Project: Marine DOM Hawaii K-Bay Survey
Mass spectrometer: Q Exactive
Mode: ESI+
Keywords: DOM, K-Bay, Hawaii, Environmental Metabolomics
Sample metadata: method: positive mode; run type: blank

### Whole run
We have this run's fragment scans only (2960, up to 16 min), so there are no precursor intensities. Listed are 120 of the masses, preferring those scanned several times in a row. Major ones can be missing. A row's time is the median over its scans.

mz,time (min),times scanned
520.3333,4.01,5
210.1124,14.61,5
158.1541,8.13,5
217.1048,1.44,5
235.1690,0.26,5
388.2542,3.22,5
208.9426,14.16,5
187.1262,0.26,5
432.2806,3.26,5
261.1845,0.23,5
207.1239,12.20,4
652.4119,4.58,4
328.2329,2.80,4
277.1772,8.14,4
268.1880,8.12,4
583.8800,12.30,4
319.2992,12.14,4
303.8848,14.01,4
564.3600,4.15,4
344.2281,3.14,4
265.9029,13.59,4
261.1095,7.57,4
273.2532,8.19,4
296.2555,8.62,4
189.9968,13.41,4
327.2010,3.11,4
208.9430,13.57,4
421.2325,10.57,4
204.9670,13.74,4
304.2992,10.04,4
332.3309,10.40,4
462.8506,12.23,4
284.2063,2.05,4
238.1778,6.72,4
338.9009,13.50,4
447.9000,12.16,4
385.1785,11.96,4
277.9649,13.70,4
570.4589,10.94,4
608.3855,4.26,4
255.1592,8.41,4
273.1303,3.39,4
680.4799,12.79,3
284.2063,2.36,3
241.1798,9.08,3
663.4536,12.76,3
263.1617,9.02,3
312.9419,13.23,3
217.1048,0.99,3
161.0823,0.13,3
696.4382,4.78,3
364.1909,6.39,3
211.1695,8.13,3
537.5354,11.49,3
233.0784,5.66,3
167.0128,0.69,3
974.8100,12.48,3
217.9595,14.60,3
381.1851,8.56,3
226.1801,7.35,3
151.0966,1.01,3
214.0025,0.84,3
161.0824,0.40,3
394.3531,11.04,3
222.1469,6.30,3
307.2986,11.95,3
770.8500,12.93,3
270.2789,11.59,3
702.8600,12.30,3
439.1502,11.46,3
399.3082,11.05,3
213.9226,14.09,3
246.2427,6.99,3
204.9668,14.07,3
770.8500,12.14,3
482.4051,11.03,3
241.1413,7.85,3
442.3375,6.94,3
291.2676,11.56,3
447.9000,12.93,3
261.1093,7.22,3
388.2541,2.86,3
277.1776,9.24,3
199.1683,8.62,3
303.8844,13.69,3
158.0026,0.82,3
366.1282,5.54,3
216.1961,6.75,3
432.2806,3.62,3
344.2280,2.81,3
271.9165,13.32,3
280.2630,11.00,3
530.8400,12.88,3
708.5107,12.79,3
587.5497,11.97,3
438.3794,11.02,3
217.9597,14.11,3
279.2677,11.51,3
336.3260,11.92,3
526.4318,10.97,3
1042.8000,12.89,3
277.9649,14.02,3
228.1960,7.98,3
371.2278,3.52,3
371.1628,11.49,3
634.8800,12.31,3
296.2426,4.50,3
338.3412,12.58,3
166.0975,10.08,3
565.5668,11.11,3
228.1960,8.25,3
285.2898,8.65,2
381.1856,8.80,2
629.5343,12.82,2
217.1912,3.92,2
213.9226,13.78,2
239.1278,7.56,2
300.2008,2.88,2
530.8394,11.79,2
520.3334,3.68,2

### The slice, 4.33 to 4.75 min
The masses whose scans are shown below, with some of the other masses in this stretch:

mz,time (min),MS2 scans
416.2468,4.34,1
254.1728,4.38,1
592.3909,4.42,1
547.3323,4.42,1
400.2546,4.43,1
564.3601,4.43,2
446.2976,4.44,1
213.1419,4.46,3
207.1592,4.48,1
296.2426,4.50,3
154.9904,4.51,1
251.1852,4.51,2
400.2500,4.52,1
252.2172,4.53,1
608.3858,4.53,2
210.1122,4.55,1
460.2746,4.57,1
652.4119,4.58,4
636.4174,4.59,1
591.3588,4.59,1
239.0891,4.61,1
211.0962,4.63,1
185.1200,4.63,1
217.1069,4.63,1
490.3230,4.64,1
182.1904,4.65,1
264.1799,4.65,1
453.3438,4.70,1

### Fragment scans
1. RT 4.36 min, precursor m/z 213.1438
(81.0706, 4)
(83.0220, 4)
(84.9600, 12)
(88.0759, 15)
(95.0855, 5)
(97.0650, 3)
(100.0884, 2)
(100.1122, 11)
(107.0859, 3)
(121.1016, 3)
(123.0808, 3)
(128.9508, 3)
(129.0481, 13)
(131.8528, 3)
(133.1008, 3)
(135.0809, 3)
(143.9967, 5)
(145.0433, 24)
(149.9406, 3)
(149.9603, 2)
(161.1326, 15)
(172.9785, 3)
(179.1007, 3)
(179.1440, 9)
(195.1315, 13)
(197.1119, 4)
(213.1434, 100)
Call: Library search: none. No formula scored well. Small ions: 121.1016 C9H13+, 107.0859 C8H11+, 100.1122 C6H14N+, 95.0855 C7H11+, 81.0706 C6H9+.

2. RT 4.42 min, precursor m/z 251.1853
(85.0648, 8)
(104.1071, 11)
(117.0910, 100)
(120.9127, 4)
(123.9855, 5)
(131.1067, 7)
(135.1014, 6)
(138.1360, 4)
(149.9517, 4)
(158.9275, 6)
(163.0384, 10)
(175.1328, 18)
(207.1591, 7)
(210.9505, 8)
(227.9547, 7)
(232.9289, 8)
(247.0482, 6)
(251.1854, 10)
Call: C12H27O5+; most likely C12H26O5 as [M+H]+. No structure assigned.
Chance of each structure for C12H26O5 [M+H]+:
15% Tetrapropylene glycol, CC(O)COC(C)COC(C)COC(C)CO
8% CC(O)COC(C)COCC(C)OCC(C)O
5% 3,6,9,12,15-Pentaoxaheptadecane, CCOCCOCCOCCOCCOCC
72% other

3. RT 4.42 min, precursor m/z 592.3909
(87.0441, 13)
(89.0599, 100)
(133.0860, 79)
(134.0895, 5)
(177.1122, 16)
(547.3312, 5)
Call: C26H58NO13+; most likely C26H54O13 as [M+NH4]+. No structure assigned. Likely class: Organooxygen compounds.
Chance of each structure for C26H54O13 [M+NH4]+:
43% CCOCCOCCOCCOCCOCCOCCOCCOCCOCCOCCOCCOCCO
5% OCCOCCOCCOCCOCCOCCCCOCCOCCOCCOCCOCCOCCO
52% other

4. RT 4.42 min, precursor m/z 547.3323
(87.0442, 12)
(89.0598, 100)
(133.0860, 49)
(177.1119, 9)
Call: Peaks explained: 133.0860 C6H13O3+, 89.0598 C4H9O2+. Likely dodecaethylene glycol, OCCOCCOCCOCCOCCOCCOCCOCCOCCOCCOCCOCCO (C24H50O13, [M+H]+). Likely class: Organooxygen compounds.
Chance of each structure for C24H50O13 [M+H]+:
84% dodecaethylene glycol, OCCOCCOCCOCCOCCOCCOCCOCCOCCOCCOCCOCCO
16% other

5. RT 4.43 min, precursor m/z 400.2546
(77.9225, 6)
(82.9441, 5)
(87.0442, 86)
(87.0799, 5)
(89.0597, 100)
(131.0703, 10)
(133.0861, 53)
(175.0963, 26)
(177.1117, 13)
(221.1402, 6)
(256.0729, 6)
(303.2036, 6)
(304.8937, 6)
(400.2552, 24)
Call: Assigned ions: 177.1117 C8H17O4+, 175.0963 C8H15O4+, 133.0861 C6H13O3+, 131.0703 C6H11O3+, 89.0597 C4H9O2+, 87.0442 C4H7O2+. C17H38NO9+; most likely C17H34O9 as [M+NH4]+. No structure assigned.

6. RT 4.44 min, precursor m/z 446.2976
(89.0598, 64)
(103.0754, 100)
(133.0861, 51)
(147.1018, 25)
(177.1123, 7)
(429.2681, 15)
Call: C19H44NO10+; most likely C19H40O10 as [M+NH4]+. No structure assigned. Likely class: Organooxygen compounds.
Chance of each structure for C19H40O10 [M+NH4]+:
50% nonaethylene glycol monomethyl ether, COCCOCCOCCOCCOCCOCCOCCOCCOCCO
50% other

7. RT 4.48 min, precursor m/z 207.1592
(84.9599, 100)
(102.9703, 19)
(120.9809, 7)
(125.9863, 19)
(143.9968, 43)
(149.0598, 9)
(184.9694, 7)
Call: Best ion formula, uncertain: C10H23O4+. This scan alone may not settle the call. Much of the strong signal is not assigned to this ion.

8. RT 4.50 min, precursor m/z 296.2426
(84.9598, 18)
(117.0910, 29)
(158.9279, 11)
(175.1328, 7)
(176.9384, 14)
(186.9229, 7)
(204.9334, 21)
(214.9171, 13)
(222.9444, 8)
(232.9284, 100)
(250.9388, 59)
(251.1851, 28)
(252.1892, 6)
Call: Best ion formula, uncertain: C14H34NO5+. This scan alone may not settle the call. Much of the strong signal is not assigned to this ion.

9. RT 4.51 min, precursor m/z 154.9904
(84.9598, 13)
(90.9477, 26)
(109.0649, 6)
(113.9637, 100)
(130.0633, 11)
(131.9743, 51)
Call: Reads as iron adduct ion (FeC4H7N2O+).

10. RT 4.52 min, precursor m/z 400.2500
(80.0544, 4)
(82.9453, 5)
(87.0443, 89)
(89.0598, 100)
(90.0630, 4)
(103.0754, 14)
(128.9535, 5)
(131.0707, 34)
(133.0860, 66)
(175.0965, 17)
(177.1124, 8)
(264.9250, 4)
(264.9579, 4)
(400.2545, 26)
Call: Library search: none. No formula scored well. Small ions: 131.0707 C6H11O3+, 89.0598 C4H9O2+, 87.0443 C4H7O2+. Commonly read as 89.0598 (polyethylene glycol unit), though other structures fit.

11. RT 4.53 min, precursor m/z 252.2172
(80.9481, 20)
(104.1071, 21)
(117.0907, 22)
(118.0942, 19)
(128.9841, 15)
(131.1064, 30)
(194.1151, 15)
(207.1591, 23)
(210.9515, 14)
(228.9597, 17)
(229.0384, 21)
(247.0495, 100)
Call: Composition C12H30NO4+; not identified further. This scan alone may not settle the call.

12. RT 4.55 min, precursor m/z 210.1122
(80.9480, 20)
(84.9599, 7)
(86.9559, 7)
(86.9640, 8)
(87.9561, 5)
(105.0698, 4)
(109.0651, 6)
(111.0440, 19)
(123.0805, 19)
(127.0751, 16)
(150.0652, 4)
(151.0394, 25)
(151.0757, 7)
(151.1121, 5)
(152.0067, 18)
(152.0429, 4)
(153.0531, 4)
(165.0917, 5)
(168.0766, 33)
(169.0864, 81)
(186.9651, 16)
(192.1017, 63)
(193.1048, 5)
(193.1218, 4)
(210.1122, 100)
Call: Assigned product ions: 192.1017 C11H14NO2+, 169.0864 C9H13O3+, 151.0394 C8H7O3+, 127.0751 C7H11O2+, 123.0805 C8H11O+, 111.0440 C6H7O2+. Composition C11H16NO3+; not identified further.

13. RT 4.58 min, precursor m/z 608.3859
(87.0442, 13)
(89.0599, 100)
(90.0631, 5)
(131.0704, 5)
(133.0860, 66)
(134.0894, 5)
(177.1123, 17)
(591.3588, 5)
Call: Fragment formulas: 177.1123 C8H17O4+, 133.0860 C6H13O3+, 89.0599 C4H9O2+, 87.0442 C4H7O2+. HO-PEG13-OH, C26H54O14, [M+NH4]+, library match (level 2). SMILES OCCOCCOCCOCCOCCOCCOCCOCCOCCOCCOCCOCCOCCO

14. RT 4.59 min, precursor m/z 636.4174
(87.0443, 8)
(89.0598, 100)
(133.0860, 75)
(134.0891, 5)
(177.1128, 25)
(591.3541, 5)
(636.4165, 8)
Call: Fragment formulas: 133.0860 C6H13O3+, 89.0598 C4H9O2+. C28H62NO14+; most likely C28H58O14 as [M+NH4]+. No structure assigned.
Chance of each structure for C28H58O14 [M+NH4]+:
19% CCOCCOCCOCCOCCOCCOCCOCCOCCOCCOCCOCCOCCOCCO
13% OCCOCCOCCOCCOCCOCCOCCCCOCCOCCOCCOCCOCCOCCO (in silico)
68% other

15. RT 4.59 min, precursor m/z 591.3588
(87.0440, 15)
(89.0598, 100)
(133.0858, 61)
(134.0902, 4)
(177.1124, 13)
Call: Comes out with scan 13, and the two masses fit one molecule, C26H54O14, as [M+NH4]+ there and [M+H]+ here. C26H54O14, seen as [M+H]+. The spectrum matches HO-PEG13-OH, OCCOCCOCCOCCOCCOCCOCCOCCOCCOCCOCCOCCOCCO (MSI level 2).

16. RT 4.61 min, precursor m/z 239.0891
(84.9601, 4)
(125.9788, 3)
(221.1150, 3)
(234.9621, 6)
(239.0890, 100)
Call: Best ion formula, uncertain: C10H16NaO5+. This scan alone may not settle the call.

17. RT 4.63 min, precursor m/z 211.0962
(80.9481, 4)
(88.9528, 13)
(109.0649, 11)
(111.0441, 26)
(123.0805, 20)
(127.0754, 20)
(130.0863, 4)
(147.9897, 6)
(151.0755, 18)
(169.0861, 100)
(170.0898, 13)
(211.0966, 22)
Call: C11H15O4+; most likely C11H14O4 as [M+H]+. No structure assigned.

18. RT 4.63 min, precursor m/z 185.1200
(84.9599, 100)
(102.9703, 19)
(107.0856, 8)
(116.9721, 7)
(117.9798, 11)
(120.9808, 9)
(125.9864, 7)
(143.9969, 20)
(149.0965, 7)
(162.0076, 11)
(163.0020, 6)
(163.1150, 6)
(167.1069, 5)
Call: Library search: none. No formula scored well.

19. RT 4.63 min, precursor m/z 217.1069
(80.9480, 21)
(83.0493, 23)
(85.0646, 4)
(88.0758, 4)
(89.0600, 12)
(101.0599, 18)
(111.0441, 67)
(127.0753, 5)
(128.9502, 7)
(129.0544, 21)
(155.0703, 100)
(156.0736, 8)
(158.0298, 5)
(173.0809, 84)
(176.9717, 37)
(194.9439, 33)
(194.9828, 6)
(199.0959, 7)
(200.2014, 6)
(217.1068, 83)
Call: Tentatively Lactone G (AA-DEG), O=C1CCCCC(=O)OCCOCCO1 (C10H16O5, [M+H]+).
Chance of each structure for C10H16O5 [M+H]+:
61% Lactone G (AA-DEG), O=C1CCCCC(=O)OCCOCCO1
39% other

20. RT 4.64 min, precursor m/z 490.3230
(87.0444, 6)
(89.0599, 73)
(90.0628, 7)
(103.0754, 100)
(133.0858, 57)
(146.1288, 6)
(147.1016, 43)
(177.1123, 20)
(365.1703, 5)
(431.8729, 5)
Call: Likely COCCOCCOCCOCCOCCOCCOCCOCCOCCOCCO (C21H44O11, [M+NH4]+).
Chance of each structure for C21H44O11 [M+NH4]+:
75% COCCOCCOCCOCCOCCOCCOCCOCCOCCOCCO
25% other

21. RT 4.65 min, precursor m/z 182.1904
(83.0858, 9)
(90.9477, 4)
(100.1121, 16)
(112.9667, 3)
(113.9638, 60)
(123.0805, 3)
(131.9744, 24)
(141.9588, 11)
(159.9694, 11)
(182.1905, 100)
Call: Assigned product ions: 100.1121 C6H14N+, 83.0858 C6H11+. Composition C12H24N+; not identified further.

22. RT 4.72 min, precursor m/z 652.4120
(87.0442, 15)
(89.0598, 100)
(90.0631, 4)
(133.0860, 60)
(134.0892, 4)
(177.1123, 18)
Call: Assigned ions: 133.0860 C6H13O3+, 89.0598 C4H9O2+. Tentative: HO-PEG14-OH (C28H58O15, [M+NH4]+), OCCOCCOCCOCCOCCOCCOCCOCCOCCOCCOCCOCCOCCOCCO, or a close isomer.

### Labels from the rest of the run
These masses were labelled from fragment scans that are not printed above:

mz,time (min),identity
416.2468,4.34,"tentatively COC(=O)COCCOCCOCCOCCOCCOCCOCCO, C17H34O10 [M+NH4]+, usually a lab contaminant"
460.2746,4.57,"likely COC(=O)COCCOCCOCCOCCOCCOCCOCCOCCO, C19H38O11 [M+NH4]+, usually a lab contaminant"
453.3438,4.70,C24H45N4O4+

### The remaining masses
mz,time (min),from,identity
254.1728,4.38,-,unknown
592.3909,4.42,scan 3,"probably C26H54O13 [M+NH4]+, in a PEG-type series, so probably a contaminant"
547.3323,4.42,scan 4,"likely dodecaethylene glycol, C24H50O13 [M+H]+, usually a lab contaminant"
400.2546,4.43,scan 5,probably C17H34O9 [M+NH4]+
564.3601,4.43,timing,"probably [M+NH4]+ of the molecule that gives 547.3323 (likely dodecaethylene glycol), usually a lab contaminant"
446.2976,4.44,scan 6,"probably C19H40O10 [M+NH4]+, in a PEG-type series, so probably a contaminant"
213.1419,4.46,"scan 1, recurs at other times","unknown (perhaps background, or a peak's tail)"
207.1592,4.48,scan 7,tentatively C10H23O4+ (the spectrum may be mixed)
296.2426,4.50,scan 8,tentatively C14H34NO5+ (the spectrum may be mixed)
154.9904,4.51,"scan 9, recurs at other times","probably an iron adduct ion (perhaps background, or a peak's tail)"
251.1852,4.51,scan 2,probably C12H26O5 [M+H]+
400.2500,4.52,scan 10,unknown
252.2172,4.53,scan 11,probably C12H30NO4+
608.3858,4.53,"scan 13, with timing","probably [M+NH4]+ of the molecule that gives 591.3588 (putatively HO-PEG13-OH), usually a lab contaminant"
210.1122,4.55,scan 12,C11H16NO3+
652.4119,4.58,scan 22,"tentatively HO-PEG14-OH or an isomer, C28H58O15 [M+NH4]+, usually a lab contaminant"
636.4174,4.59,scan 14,"probably C28H58O14 [M+NH4]+, in a PEG-type series, so probably a contaminant"
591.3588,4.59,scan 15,"putatively HO-PEG13-OH, C26H54O14 [M+H]+, usually a lab contaminant"
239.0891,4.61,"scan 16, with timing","probably [M+Na]+ of the molecule that gives 217.1069 (tentatively Lactone G (AA-DEG)), usually a lab contaminant"
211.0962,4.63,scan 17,probably C11H14O4 [M+H]+
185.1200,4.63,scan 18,unknown
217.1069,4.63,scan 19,"tentatively Lactone G (AA-DEG), C10H16O5 [M+H]+, usually a lab contaminant"
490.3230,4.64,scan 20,"likely COCCOCCOCCOCCOCCOCCOCCOCCOCCOCCO, C21H44O11 [M+NH4]+, usually a lab contaminant"
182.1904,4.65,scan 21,probably C12H24N+
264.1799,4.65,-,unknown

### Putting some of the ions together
- At 4.42 min, 2 masses probably come from one molecule, likely dodecaethylene glycol (C24H50O13), usually a lab contaminant: 547.3323 [M+H]+ and 564.3601 [M+NH4]+.
- At 4.59 min, 2 masses probably come from one molecule, putatively HO-PEG13-OH (C26H54O14), usually a lab contaminant: 591.3588 [M+H]+ and 608.3858 [M+NH4]+.
- At 4.63 min, 2 masses probably come from one molecule, tentatively Lactone G (AA-DEG) (C10H16O5), usually a lab contaminant: 217.1069 [M+H]+ and 239.0891 [M+Na]+.